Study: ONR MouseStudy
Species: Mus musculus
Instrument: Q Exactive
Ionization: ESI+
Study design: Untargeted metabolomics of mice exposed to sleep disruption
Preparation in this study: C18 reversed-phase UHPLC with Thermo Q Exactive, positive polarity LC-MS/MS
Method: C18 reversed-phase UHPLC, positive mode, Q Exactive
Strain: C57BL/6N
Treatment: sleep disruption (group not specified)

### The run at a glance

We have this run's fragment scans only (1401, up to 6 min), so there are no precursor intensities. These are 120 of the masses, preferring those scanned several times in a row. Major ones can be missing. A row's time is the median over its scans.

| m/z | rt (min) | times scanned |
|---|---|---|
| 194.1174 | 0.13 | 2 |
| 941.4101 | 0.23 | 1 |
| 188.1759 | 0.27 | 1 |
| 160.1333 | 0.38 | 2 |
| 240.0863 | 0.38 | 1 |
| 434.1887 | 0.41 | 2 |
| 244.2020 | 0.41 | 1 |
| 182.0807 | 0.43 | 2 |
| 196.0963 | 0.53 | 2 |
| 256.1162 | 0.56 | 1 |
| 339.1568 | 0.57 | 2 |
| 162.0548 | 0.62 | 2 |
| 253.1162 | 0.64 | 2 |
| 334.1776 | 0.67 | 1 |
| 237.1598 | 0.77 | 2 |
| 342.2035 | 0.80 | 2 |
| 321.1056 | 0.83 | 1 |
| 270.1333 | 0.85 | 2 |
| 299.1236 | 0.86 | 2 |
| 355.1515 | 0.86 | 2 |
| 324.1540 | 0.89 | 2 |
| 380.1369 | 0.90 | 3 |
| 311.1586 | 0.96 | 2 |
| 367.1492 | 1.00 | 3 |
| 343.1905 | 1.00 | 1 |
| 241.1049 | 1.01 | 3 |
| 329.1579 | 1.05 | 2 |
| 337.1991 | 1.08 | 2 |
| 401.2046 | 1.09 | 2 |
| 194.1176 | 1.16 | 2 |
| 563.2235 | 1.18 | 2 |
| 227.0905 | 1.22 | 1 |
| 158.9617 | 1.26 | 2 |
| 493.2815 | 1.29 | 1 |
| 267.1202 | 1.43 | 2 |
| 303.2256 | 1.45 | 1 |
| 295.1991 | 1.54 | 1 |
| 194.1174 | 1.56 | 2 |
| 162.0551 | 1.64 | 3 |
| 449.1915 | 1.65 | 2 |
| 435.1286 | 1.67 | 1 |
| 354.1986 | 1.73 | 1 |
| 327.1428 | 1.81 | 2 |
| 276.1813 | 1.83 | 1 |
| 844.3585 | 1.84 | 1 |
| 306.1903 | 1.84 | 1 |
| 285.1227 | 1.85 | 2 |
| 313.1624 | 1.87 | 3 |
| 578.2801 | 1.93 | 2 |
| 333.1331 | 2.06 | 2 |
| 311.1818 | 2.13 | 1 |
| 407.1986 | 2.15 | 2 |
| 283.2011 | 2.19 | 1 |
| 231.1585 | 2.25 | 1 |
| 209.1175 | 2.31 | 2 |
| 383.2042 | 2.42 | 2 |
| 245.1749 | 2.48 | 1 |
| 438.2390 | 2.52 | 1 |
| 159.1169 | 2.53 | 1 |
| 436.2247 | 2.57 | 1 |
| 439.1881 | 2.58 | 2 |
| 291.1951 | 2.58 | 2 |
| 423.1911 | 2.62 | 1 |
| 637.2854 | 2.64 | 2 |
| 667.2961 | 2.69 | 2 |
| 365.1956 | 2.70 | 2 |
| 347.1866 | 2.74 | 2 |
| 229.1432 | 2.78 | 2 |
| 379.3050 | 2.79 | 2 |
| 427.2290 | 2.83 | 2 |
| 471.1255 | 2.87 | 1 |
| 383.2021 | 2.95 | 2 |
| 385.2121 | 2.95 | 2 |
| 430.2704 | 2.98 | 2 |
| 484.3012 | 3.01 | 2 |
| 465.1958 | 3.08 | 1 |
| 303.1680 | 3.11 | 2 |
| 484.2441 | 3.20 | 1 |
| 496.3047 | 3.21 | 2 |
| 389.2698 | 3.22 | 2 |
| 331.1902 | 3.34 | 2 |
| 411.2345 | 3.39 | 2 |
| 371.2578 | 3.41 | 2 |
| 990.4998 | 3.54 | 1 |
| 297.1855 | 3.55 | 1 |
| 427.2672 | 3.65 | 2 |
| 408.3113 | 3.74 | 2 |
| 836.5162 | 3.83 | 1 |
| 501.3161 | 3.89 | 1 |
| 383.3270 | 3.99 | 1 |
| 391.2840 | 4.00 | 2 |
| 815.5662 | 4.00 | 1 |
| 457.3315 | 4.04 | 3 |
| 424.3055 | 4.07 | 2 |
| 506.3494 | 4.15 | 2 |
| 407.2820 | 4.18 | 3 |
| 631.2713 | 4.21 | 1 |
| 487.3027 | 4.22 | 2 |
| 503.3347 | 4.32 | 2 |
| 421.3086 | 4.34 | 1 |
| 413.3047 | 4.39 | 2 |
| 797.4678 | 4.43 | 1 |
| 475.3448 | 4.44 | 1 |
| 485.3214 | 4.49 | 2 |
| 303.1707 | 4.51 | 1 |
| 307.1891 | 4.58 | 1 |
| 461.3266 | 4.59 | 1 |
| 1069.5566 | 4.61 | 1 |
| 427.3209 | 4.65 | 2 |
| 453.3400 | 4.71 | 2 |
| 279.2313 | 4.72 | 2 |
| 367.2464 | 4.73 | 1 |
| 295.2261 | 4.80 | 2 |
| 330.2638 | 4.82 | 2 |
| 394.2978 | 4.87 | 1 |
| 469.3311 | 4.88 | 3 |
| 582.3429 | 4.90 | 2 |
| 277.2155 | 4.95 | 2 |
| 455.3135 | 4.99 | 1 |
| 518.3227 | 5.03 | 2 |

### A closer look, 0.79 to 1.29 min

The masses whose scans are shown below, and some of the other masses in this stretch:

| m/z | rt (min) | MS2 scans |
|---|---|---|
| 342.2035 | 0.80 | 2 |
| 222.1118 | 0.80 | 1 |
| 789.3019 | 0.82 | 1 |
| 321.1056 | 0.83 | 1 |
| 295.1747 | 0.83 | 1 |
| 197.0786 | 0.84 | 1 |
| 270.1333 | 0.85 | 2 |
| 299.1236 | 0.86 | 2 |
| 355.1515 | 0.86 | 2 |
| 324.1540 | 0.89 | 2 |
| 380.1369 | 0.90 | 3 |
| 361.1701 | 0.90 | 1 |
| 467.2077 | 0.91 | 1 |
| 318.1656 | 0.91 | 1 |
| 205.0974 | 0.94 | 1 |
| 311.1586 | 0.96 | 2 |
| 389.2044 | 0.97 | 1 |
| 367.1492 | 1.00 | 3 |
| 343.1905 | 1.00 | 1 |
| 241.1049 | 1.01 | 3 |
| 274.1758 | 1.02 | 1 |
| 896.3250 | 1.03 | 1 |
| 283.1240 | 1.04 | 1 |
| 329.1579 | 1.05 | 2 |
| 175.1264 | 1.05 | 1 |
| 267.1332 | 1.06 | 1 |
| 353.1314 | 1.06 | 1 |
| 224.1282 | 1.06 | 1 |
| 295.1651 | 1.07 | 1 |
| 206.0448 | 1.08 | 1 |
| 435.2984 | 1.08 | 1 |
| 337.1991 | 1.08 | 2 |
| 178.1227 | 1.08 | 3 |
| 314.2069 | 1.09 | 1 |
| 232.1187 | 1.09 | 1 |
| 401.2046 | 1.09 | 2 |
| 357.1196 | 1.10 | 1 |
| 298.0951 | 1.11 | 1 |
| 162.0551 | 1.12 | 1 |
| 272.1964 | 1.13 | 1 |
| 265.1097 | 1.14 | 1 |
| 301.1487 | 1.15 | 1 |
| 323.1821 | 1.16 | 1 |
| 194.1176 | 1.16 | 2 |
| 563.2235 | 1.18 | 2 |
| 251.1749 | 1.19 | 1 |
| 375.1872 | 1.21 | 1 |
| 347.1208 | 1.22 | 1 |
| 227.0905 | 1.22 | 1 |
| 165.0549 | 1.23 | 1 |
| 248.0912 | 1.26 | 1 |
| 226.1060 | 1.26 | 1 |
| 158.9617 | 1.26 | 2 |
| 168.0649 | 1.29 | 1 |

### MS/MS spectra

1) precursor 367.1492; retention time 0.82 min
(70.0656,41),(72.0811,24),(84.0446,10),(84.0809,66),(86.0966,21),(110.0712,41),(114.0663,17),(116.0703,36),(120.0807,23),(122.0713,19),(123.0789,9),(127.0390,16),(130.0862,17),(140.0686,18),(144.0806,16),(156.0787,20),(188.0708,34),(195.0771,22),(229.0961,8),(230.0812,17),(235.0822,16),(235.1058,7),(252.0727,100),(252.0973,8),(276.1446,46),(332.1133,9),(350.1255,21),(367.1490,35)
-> Ion C17H23N2O7+, likely [M+H]+ of C17H22N2O7; structure open. (p = 0.95).
Peak formulas, by exact mass:
  70.0656 C4H8N+
  72.0811 C4H10N+
  84.0446 C4H6NO+
  84.0809 C5H10N+
  86.0966 C5H12N+
  116.0703 C5H10NO2+
  120.0807 C8H10N+
  127.0390 C6H7O3+
  130.0862 C6H12NO2+
  144.0806 C10H10N+
  188.0708 C11H10NO2+
  195.0771 C9H11N2O3+
  229.0961 C13H13N2O2+
  230.0812 C13H12NO3+
  235.0822 C9H15O7+
  252.0727 C11H12N2O5+•
  332.1133 C17H18NO6+ (loss of H2O + NH3)
  367.1490 precursor

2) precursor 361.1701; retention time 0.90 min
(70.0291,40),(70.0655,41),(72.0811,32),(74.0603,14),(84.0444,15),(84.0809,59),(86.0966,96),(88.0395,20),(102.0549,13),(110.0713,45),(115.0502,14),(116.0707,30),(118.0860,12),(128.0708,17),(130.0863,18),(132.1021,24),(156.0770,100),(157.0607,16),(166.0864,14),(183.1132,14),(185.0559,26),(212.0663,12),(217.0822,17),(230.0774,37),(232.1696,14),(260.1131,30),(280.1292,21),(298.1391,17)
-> [M+H]+ of C14H24N4O7; a weak lead is Leu-Asn-Asp, CC(C)CC(N)C(=O)NC(CC(N)=O)C(=O)NC(CC(=O)O)C(=O)O or something close to it. (p = 0.51).
Peak formulas, by exact mass:
  70.0291 C3H4NO+
  70.0655 C4H8N+
  72.0811 C4H10N+
  74.0603 C3H8NO+
  84.0444 C4H6NO+
  84.0809 C5H10N+
  86.0966 C5H12N+
  88.0395 C3H6NO2+
  102.0549 C4H8NO2+
  110.0713 C5H8N3+
  115.0502 C4H7N2O2+
  116.0707 C5H10NO2+
  118.0860 C5H12NO2+
  128.0708 C6H10NO2+
  130.0863 C6H12NO2+
  132.1021 C6H14NO2+
  156.0770 C6H10N3O2+
  157.0607 C6H9N2O3+
  166.0864 C9H12NO2+
  183.1132 C9H15N2O2+
  185.0559 C7H9N2O4+
  212.0663 C8H10N3O4+
  217.0822 C8H13N2O5+
  230.0774 C8H12N3O5+
  260.1131 C11H18NO6+
  280.1292 C13H18N3O4+
  298.1391 C13H20N3O5+ (loss of CH5NO2)

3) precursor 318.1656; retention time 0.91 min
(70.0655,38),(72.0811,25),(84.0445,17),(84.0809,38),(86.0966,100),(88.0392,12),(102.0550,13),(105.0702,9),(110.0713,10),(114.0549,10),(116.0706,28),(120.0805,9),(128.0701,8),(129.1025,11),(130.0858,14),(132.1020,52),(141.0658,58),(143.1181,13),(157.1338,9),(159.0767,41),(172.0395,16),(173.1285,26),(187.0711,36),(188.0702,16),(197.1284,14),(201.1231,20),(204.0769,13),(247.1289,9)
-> Ion C13H24N3O6+, likely [M+H]+ of C13H23N3O6; structure open. (p = 0.95).
Peak formulas, by exact mass:
  70.0655 C4H8N+
  72.0811 C4H10N+
  84.0445 C4H6NO+
  84.0809 C5H10N+
  86.0966 C5H12N+
  88.0392 C3H6NO2+
  102.0550 C4H8NO2+
  105.0702 C8H9+
  110.0713 C5H8N3+
  114.0549 C5H8NO2+
  116.0706 C5H10NO2+
  120.0805 C8H10N+
  128.0701 C6H10NO2+
  129.1025 C6H13N2O+
  130.0858 C6H12NO2+
  132.1020 C6H14NO2+
  141.0658 C6H9N2O2+
  143.1181 C7H15N2O+
  157.1338 C8H17N2O+
  159.0767 C6H11N2O3+
  172.0395 C10H6NO2+
  173.1285 C8H17N2O2+
  187.0711 C7H11N2O4+
  188.0702 C11H10NO2+
  197.1284 C10H17N2O2+
  201.1231 C9H17N2O3+
  204.0769 C10H10N3O2+
  247.1289 C10H19N2O5+ (loss of C3H5NO)

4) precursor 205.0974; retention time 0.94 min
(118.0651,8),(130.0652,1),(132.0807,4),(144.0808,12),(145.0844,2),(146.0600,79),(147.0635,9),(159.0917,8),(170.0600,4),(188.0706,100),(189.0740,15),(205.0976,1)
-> Level 2: Tryptophan | C11H12N2O2 | [M+H]+ | NC(Cc1c[nH]c2ccccc12)C(=O)O The spectrum does not separate it from O=C(O)CNCc1c[nH]c2ccccc12. Compound class: Indoles and derivatives.
Peak formulas, by exact mass:
  118.0651 C8H8N+ (loss of C3H5NO2)
  130.0652 C9H8N+ (loss of C2H5NO2)
  132.0807 C9H10N+ (loss of C2H3NO2)
  144.0808 C10H10N+ (loss of CH3NO2)
  146.0600 C9H8NO+ (loss of C2H5NO)
  159.0917 C10H11N2+ (loss of CH2O2)
  170.0600 C11H8NO+ (loss of H2O + NH3)
  188.0706 C11H10NO2+ (loss of NH3)
  205.0976 precursor

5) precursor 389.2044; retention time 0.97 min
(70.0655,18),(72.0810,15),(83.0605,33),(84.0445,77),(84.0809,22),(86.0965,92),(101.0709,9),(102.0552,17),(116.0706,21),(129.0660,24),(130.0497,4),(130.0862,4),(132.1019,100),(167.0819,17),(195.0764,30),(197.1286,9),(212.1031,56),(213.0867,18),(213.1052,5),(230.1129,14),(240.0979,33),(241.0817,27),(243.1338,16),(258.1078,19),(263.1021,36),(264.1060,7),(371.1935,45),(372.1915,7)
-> Ion C16H29N4O7+, likely [M+H]+ of C16H28N4O7; structure open. (p = 0.98). Class: Carboxylic acids and derivatives.
Structure candidates for C16H28N4O7 [M+H]+, most likely first:
  Gln-Glu-Leu, CC(C)CC(NC(=O)C(CCC(=O)O)NC(=O)C(N)CCC(N)=O)C(=O)O: 0.34
  Gln-Glu-Ile, CCC(C)C(NC(=O)C(CCC(=O)O)NC(=O)C(N)CCC(N)=O)C(=O)O: 0.09
  Glu-Gln-Leu, CC(C)CC(NC(=O)C(CCC(N)=O)NC(=O)C(N)CCC(=O)O)C(=O)O: 0.08
  none of these: 0.49
Peak formulas, by exact mass:
  70.0655 C4H8N+
  72.0810 C4H10N+
  83.0605 C4H7N2+
  84.0445 C4H6NO+
  84.0809 C5H10N+
  86.0965 C5H12N+
  101.0709 C4H9N2O+
  102.0552 C4H8NO2+
  116.0706 C5H10NO2+
  129.0660 C5H9N2O2+
  132.1019 C6H14NO2+
  167.0819 C8H11N2O2+
  195.0764 C9H11N2O3+
  197.1286 C10H17N2O2+
  212.1031 C9H14N3O3+
  213.0867 C9H13N2O4+
  230.1129 C9H16N3O4+
  240.0979 C10H14N3O4+
  241.0817 C10H13N2O5+
  243.1338 C11H19N2O4+
  258.1078 C10H16N3O5+
  263.1021 C13H15N2O4+
  371.1935 C16H27N4O6+ (loss of H2O)

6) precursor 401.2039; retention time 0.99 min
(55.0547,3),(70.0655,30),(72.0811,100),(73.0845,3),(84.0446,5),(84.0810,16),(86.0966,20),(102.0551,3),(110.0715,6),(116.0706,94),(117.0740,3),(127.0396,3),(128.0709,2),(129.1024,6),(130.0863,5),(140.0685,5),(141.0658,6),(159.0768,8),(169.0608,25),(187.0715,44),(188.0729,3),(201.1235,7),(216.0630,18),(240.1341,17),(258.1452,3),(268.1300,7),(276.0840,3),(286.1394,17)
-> Ion C17H29N4O7+, likely [M+H]+ of C17H28N4O7; structure open. (p = 0.93).
Structure candidates for C17H28N4O7 [M+H]+, most likely first:
  CC(C)C(NC(=O)CNC(=O)C(N)CCC(=O)O)C(=O)N1CCCC1C(=O)O (in silico): 0.16
  none of these: 0.84
Peak formulas, by exact mass:
  70.0655 C4H8N+
  72.0811 C4H10N+
  84.0446 C4H6NO+
  84.0810 C5H10N+
  86.0966 C5H12N+
  110.0715 C5H8N3+
  116.0706 C5H10NO2+
  129.1024 C6H13N2O+
  130.0863 C6H12NO2+
  141.0658 C6H9N2O2+
  159.0768 C6H11N2O3+
  169.0608 C7H9N2O3+
  187.0715 C7H11N2O4+
  201.1235 C9H17N2O3+
  216.0630 C9H12O6+•
  240.1341 C11H18N3O3+
  268.1300 C12H18N3O4+
  286.1394 C12H20N3O5+

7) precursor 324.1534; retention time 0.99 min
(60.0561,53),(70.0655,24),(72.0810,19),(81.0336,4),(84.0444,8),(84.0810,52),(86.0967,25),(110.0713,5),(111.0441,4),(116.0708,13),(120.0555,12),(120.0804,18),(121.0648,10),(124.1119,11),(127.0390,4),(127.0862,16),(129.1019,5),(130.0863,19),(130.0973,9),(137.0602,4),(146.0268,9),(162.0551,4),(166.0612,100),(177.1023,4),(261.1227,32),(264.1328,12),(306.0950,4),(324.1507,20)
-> Ion C15H22N3O5+, likely [M+H]+ of C15H21N3O5; structure open. (p = 0.96).
Structure candidates for C15H21N3O5 [M+H]+, most likely first:
  Gly-Phe-Thr, CC(O)C(NC(=O)C(Cc1ccccc1)NC(=O)CN)C(=O)O: 0.10
  none of these: 0.90
Peak formulas, by exact mass:
  70.0655 C4H8N+
  72.0810 C4H10N+
  81.0336 C5H5O+
  84.0444 C4H6NO+
  84.0810 C5H10N+
  86.0967 C5H12N+
  110.0713 C5H8N3+
  111.0441 C6H7O2+
  116.0708 C5H10NO2+
  120.0555 C6H6N3+
  120.0804 C8H10N+
  121.0648 C8H9O+
  124.1119 C8H14N+
  127.0862 C6H11N2O+
  129.1019 C6H13N2O+
  130.0863 C6H12NO2+
  130.0973 C5H12N3O+
  137.0602 C8H9O2+
  166.0612 C7H8N3O2+
  177.1023 C10H13N2O+
  261.1227 C14H17N2O3+ (loss of CH5NO2)

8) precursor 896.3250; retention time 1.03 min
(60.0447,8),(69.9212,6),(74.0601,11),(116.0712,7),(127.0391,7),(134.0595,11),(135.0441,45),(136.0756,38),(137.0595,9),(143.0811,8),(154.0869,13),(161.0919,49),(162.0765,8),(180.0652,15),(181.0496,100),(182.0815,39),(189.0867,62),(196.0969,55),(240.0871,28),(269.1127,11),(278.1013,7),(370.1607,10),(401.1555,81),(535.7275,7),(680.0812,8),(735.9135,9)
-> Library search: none. No formula scored well. Small ions: 161.0919 C6H13N2O3+, 154.0869 C8H12NO2+, 143.0811 C6H11N2O2+, 127.0391 C6H7O3+, 116.0712 C5H10NO2+, 74.0601 C3H8NO+, 60.0447 C2H6NO+.

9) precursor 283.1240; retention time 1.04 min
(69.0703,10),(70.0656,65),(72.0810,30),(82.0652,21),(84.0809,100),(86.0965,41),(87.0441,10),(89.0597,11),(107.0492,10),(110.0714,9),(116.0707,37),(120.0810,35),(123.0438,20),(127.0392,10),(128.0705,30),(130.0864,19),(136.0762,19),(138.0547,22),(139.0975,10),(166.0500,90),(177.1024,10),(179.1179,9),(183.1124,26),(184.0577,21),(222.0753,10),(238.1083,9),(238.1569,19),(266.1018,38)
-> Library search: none. No formula scored well. Small ions: 136.0762 C8H10NO+, 130.0864 C6H12NO2+, 120.0810 C8H10N+, 116.0707 C5H10NO2+, 86.0965 C5H12N+, 84.0809 C5H10N+, 82.0652 C5H8N+, 72.0810 C4H10N+, 70.0656 C4H8N+, 69.0703 C5H9+. Often a marker: 136.0762 (tyrosine immonium), 120.0810 (phenylalanine immonium), 86.0965 (leucine or isoleucine immonium); isomers are possible.

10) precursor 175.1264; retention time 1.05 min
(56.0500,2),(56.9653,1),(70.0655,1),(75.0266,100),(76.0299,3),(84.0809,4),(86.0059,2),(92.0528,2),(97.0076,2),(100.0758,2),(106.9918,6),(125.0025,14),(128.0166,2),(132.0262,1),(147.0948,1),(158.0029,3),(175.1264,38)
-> Ion C8H19N2S+, likely [M+H]+ of C8H18N2S; structure open. (p = 0.72).
Structure candidates for C8H18N2S [M+H]+, most likely first:
  N-(2-methylsulfanylethyl)piperidin-4-amine, CSCCNC1CCNCC1: 0.39
  none of these: 0.61
Peak formulas, by exact mass:
  75.0266 C3H7S+
  175.1264 precursor

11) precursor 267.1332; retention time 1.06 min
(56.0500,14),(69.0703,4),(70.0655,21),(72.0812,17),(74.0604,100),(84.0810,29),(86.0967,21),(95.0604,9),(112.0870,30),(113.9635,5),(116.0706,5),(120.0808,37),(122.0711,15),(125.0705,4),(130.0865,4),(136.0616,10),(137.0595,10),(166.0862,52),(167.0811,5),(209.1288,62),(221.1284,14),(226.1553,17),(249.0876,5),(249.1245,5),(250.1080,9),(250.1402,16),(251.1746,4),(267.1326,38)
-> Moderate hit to H-Thr-Phe-OH, CC(O)C(N)C(=O)NC(Cc1ccccc1)C(=O)O; C13H18N2O4 as [M+H]+. The formula is firmer than the structure. (Carboxylic acids and derivatives).
Peak formulas, by exact mass:
  56.0500 C3H6N+
  69.0703 C5H9+
  70.0655 C4H8N+
  72.0812 C4H10N+
  74.0604 C3H8NO+
  84.0810 C5H10N+
  86.0967 C5H12N+
  116.0706 C5H10NO2+
  120.0808 C8H10N+
  130.0865 C6H12NO2+
  137.0595 C8H9O2+
  166.0862 C9H12NO2+
  221.1284 C12H17N2O2+ (loss of CH2O2)
  249.1245 C13H17N2O3+ (loss of H2O)
  267.1326 precursor

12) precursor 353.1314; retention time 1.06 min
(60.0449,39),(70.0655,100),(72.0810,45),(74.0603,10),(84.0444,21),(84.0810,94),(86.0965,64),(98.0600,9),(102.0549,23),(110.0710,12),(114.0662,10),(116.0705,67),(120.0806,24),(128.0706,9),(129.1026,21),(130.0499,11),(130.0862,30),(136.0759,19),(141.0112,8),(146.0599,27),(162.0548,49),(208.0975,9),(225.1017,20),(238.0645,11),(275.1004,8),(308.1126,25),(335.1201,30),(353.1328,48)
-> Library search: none. Tentative formulas, best first: C20H21N2O2S+, score 0.42; C11H21N4O9+, score 0.29; C14H22N2NaO7+, score 0.18. Losses from the precursor: H2O to 335.1201. Small ions: 136.0759 C8H10NO+, 130.0499 C5H8NO3+, 129.1026 C6H13N2O+, 128.0706 C6H10NO2+, 120.0806 C8H10N+, 116.0705 C5H10NO2+, 114.0662 C4H8N3O+, 110.0710 C5H8N3+, 102.0549 C4H8NO2+, 86.0965 C5H12N+, 84.0810 C5H10N+, 84.0444 C4H6NO+, 74.0603 C3H8NO+, 72.0810 C4H10N+, 70.0655 C4H8N+, 60.0449 C2H6NO+. Often a marker: 136.0759 (tyrosine immonium), 120.0806 (phenylalanine immonium), 86.0965 (leucine or isoleucine immonium); isomers are possible.

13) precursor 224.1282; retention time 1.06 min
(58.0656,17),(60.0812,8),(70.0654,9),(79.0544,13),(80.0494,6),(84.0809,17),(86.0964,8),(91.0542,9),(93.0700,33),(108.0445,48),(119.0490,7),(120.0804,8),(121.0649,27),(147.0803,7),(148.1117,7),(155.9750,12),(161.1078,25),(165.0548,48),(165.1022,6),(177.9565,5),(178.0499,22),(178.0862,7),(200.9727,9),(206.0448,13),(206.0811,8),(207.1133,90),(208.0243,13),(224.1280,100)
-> Ion formula probably C12H18NO3+. A better scan would help confirm this. (p = 0.87).
Peak formulas, by exact mass:
  58.0656 C3H8N+
  60.0812 C3H10N+
  70.0654 C4H8N+
  79.0544 C6H7+
  80.0494 C5H6N+
  84.0809 C5H10N+
  86.0964 C5H12N+
  91.0542 C7H7+
  93.0700 C7H9+
  108.0445 C6H6NO+
  119.0490 C8H7O+
  120.0804 C8H10N+
  121.0649 C8H9O+
  147.0803 C10H11O+ (loss of C2H7NO2)
  148.1117 C10H14N+ (loss of C2H4O3)
  165.0548 C9H9O3+ (loss of C3H9N)
  178.0862 C10H12NO2+ (loss of C2H6O)
  224.1280 precursor

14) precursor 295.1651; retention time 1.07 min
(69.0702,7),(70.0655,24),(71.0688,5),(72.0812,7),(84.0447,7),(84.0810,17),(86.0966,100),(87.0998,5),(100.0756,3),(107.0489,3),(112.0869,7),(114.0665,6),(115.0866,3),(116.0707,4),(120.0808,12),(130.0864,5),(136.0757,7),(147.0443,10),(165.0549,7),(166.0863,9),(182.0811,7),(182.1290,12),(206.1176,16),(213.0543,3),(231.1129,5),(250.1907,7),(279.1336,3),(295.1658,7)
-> [M+H]+ of C15H22N2O4; probably H-Leu-Tyr-OH, CC(C)CC(N)C(=O)NC(Cc1ccc(O)cc1)C(=O)O or a near isomer. (p = 0.78). Class: Carboxylic acids and derivatives.
Structure candidates for C15H22N2O4 [M+H]+, most likely first:
  H-Leu-Tyr-OH, CC(C)CC(N)C(=O)NC(Cc1ccc(O)cc1)C(=O)O: 0.30
  Ile-Tyr, CCC(C)C(N)C(=O)NC(Cc1ccc(O)cc1)C(=O)O: 0.09
  none of these: 0.61
Peak formulas, by exact mass:
  69.0702 C5H9+
  70.0655 C4H8N+
  72.0812 C4H10N+
  84.0447 C4H6NO+
  84.0810 C5H10N+
  86.0966 C5H12N+
  120.0808 C8H10N+
  130.0864 C6H12NO2+
  136.0757 C8H10NO+
  147.0443 C9H7O2+
  165.0549 C9H9O3+
  166.0863 C9H12NO2+
  182.0811 C9H12NO3+
  206.1176 C12H16NO2+ (loss of C3H7NO2)
  231.1129 C13H15N2O2+
  295.1658 precursor

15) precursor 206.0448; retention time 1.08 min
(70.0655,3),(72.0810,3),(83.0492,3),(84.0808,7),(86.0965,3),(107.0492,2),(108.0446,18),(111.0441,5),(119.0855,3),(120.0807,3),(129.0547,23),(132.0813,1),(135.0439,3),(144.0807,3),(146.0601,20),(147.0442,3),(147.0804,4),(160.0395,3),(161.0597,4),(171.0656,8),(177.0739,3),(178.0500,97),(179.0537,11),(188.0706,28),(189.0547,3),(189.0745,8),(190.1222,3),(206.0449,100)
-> [M+H]+ of C10H7NO4, probably xanthurenic acid, O=C(O)c1cc(O)c2cccc(O)c2n1. (p = 0.71). Class: Quinolines and derivatives.
Structure candidates for C10H7NO4 [M+H]+, most likely first:
  xanthurenic acid, O=C(O)c1cc(O)c2cccc(O)c2n1: 0.71
  none of these: 0.29
Peak formulas, by exact mass:
  108.0446 C6H6NO+ (loss of C4H2O3)
  178.0500 C9H8NO3+ (loss of CO)
  206.0449 precursor

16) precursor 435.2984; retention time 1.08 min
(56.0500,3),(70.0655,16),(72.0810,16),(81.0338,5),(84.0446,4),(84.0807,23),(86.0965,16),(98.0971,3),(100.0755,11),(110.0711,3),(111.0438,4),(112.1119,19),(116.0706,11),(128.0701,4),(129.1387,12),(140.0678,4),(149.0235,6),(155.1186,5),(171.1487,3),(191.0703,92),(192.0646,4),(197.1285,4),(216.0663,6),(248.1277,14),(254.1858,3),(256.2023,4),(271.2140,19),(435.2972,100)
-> Ion formula probably C23H39N4O4+. A better scan would help confirm this. (p = 0.70).
Peak formulas, by exact mass:
  70.0655 C4H8N+
  72.0810 C4H10N+
  81.0338 C5H5O+
  84.0446 C4H6NO+
  84.0807 C5H10N+
  86.0965 C5H12N+
  100.0755 C5H10NO+
  111.0438 C6H7O2+
  112.1119 C7H14N+
  116.0706 C5H10NO2+
  129.1387 C7H17N2+
  149.0235 C8H5O3+
  155.1186 C8H15N2O+
  191.0703 C11H11O3+
  192.0646 C10H10NO3+
  197.1285 C10H17N2O2+
  216.0663 C12H10NO3+
  248.1277 C14H18NO3+
  256.2023 C13H26N3O2+
  435.2972 precursor

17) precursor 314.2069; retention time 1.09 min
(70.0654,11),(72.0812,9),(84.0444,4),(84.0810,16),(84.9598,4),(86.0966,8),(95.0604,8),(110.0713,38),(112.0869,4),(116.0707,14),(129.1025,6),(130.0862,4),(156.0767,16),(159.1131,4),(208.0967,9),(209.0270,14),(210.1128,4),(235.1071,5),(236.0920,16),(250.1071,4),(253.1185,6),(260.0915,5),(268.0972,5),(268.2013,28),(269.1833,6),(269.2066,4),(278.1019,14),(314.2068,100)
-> Ion formula C15H28N3O4+; adduct and structure open. (p = 0.98).
Peak formulas, by exact mass:
  70.0654 C4H8N+
  72.0812 C4H10N+
  84.0444 C4H6NO+
  84.0810 C5H10N+
  86.0966 C5H12N+
  95.0604 C5H7N2+
  110.0713 C5H8N3+
  112.0869 C5H10N3+
  116.0707 C5H10NO2+
  129.1025 C6H13N2O+
  130.0862 C6H12NO2+
  156.0767 C6H10N3O2+
  159.1131 C7H15N2O2+
  210.1128 C11H16NO3+
  268.2013 C14H26N3O2+ (loss of CH2O2)
  314.2068 precursor

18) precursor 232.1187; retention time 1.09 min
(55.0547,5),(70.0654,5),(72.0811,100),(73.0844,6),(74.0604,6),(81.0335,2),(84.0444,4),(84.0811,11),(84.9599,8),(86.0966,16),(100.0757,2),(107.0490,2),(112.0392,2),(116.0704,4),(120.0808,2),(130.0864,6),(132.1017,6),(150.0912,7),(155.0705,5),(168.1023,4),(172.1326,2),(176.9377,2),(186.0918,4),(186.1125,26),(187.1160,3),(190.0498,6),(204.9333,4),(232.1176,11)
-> Ion C10H18NO5+, likely [M+H]+ of C10H17NO5; structure open. (p = 0.94). Class: Carboxylic acids and derivatives.
Peak formulas, by exact mass:
  55.0547 C4H7+
  70.0654 C4H8N+
  72.0811 C4H10N+
  74.0604 C3H8NO+
  84.0811 C5H10N+
  86.0966 C5H12N+
  130.0864 C6H12NO2+
  132.1017 C6H14NO2+
  150.0912 C9H12NO+
  155.0705 C8H11O3+ (loss of C2H7NO2)
  168.1023 C9H14NO2+ (loss of CH2O2 + H2O)
  186.1125 C9H16NO3+ (loss of CH2O2)
  232.1176 precursor

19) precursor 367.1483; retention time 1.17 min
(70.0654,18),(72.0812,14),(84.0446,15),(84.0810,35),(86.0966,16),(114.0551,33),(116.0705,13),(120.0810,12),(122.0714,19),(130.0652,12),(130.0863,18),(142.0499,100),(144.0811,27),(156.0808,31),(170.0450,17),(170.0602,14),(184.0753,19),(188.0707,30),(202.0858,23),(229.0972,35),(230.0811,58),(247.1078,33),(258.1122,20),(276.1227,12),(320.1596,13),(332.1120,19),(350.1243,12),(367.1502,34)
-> Ion C17H23N2O7+, likely [M+H]+ of C17H22N2O7; structure open. (p = 0.71).
Peak formulas, by exact mass:
  70.0654 C4H8N+
  72.0812 C4H10N+
  84.0446 C4H6NO+
  84.0810 C5H10N+
  86.0966 C5H12N+
  114.0551 C5H8NO2+
  116.0705 C5H10NO2+
  120.0810 C8H10N+
  130.0652 C9H8N+
  130.0863 C6H12NO2+
  142.0499 C6H8NO3+
  144.0811 C10H10N+
  156.0808 C11H10N+
  170.0450 C7H8NO4+
  170.0602 C11H8NO+
  184.0753 C12H10NO+
  188.0707 C11H10NO2+
  202.0858 C12H12NO2+
  229.0972 C13H13N2O2+
  230.0811 C13H12NO3+
  247.1078 C13H15N2O3+
  258.1122 C15H16NO3+
  276.1227 C15H18NO4+ (loss of C2H5NO3)
  332.1120 C17H18NO6+ (loss of H2O + NH3)
  350.1243 C17H20NO7+ (loss of NH3)
  367.1502 precursor

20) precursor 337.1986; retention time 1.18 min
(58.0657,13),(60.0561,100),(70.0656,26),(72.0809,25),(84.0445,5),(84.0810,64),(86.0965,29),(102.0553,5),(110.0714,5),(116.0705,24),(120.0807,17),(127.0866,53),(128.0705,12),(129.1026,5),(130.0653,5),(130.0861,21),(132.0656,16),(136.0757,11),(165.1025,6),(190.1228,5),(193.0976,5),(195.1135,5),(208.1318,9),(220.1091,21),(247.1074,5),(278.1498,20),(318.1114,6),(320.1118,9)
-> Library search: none. No formula scored well. Small ions: 165.1025 C9H13N2O+, 132.0656 C5H10NO3+, 130.0653 C9H8N+, 127.0866 C6H11N2O+, 120.0807 C8H10N+, 116.0705 C5H10NO2+, 86.0965 C5H12N+, 84.0810 C5H10N+, 84.0445 C4H6NO+, 72.0809 C4H10N+, 70.0656 C4H8N+, 58.0657 C3H8N+. Often a marker: 120.0807 (phenylalanine immonium), 86.0965 (leucine or isoleucine immonium), 84.0810 (lysine or pipecolate immonium); isomers are possible.

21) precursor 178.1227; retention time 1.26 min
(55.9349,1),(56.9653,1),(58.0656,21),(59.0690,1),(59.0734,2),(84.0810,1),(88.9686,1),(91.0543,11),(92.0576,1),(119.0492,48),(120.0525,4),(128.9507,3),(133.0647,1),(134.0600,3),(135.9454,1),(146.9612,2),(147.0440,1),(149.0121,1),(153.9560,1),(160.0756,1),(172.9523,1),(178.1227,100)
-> Ion formula C11H16NO+; adduct and structure open. (p = 1.00). Class: Benzene and substituted derivatives.
Structure candidates for C11H16NO [M]+, most likely first:
  (3-formylphenyl)methyl-trimethylazanium, C[N+](C)(C)Cc1cccc(C=O)c1: 0.34
  (2-formylphenyl)methyl-trimethylazanium, C[N+](C)(C)Cc1ccccc1C=O: 0.27
  trimethyl(phenacyl)azanium, C[N+](C)(C)CC(=O)c1ccccc1: 0.16
  (4-formylphenyl)methyl-trimethylazanium, C[N+](C)(C)Cc1ccc(C=O)cc1: 0.04
  none of these: 0.19
Peak formulas, by exact mass:
  58.0656 C3H8N+
  91.0543 C7H7+ (loss of C4H9NO)
  119.0492 C8H7O+ (loss of C3H9N)
  134.0600 C8H8NO+ (loss of C3H8)
  178.1227 precursor

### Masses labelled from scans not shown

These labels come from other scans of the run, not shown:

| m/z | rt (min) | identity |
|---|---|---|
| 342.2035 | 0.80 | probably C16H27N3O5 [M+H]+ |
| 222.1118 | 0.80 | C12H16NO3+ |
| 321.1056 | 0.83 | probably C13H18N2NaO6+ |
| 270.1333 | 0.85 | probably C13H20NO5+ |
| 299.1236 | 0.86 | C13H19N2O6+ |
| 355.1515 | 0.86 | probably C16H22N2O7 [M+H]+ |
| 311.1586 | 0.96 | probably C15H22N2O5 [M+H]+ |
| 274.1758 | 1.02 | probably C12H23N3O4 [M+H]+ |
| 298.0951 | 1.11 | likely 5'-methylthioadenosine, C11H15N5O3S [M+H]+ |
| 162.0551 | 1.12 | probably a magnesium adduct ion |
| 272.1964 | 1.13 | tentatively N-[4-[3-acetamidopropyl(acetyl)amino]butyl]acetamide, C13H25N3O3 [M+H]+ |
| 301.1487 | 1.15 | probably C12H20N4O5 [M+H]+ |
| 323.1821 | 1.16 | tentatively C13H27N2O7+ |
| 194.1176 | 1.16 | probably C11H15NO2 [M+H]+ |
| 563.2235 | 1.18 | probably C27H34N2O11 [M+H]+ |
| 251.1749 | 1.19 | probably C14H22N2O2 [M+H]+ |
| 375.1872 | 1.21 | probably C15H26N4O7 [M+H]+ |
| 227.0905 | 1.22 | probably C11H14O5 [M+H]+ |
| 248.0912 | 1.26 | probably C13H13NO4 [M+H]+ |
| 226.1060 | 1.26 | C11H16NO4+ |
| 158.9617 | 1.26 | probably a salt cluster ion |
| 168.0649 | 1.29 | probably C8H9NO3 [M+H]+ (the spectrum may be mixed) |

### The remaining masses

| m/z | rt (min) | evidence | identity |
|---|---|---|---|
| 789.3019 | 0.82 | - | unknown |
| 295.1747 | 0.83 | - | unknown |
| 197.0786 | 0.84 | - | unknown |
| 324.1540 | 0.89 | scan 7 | probably C15H21N3O5 [M+H]+ |
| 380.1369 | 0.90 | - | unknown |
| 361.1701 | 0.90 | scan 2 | tentatively Leu-Asn-Asp or an isomer, C14H24N4O7 [M+H]+ |
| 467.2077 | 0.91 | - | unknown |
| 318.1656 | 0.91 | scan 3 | probably C13H23N3O6 [M+H]+ |
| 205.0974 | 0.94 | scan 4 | putatively Tryptophan or an isomer, C11H12N2O2 [M+H]+ |
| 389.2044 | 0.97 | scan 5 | probably C16H28N4O7 [M+H]+ |
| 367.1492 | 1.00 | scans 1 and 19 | probably C17H22N2O7 [M+H]+ |
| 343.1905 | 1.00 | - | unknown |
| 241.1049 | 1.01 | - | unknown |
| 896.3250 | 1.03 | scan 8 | unknown |
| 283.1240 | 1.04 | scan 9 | unknown |
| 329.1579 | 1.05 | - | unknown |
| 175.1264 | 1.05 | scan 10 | probably C8H18N2S [M+H]+ |
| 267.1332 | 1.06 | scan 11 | tentatively H-Thr-Phe-OH or an isomer, C13H18N2O4 [M+H]+ |
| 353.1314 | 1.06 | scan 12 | unknown |
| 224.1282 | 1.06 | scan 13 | tentatively C12H18NO3+ |
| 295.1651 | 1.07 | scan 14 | likely H-Leu-Tyr-OH or an isomer, C15H22N2O4 [M+H]+ |
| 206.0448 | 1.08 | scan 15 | likely xanthurenic acid, C10H7NO4 [M+H]+ |
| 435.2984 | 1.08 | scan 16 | tentatively C23H39N4O4+ |
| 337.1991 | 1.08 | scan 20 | unknown |
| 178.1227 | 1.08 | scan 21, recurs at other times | C11H16NO+ (perhaps background, or a peak's tail) |
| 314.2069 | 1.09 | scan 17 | C15H28N3O4+ |
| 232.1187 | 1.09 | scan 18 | probably C10H17NO5 [M+H]+ |
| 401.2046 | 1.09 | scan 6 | probably C17H28N4O7 [M+H]+ |
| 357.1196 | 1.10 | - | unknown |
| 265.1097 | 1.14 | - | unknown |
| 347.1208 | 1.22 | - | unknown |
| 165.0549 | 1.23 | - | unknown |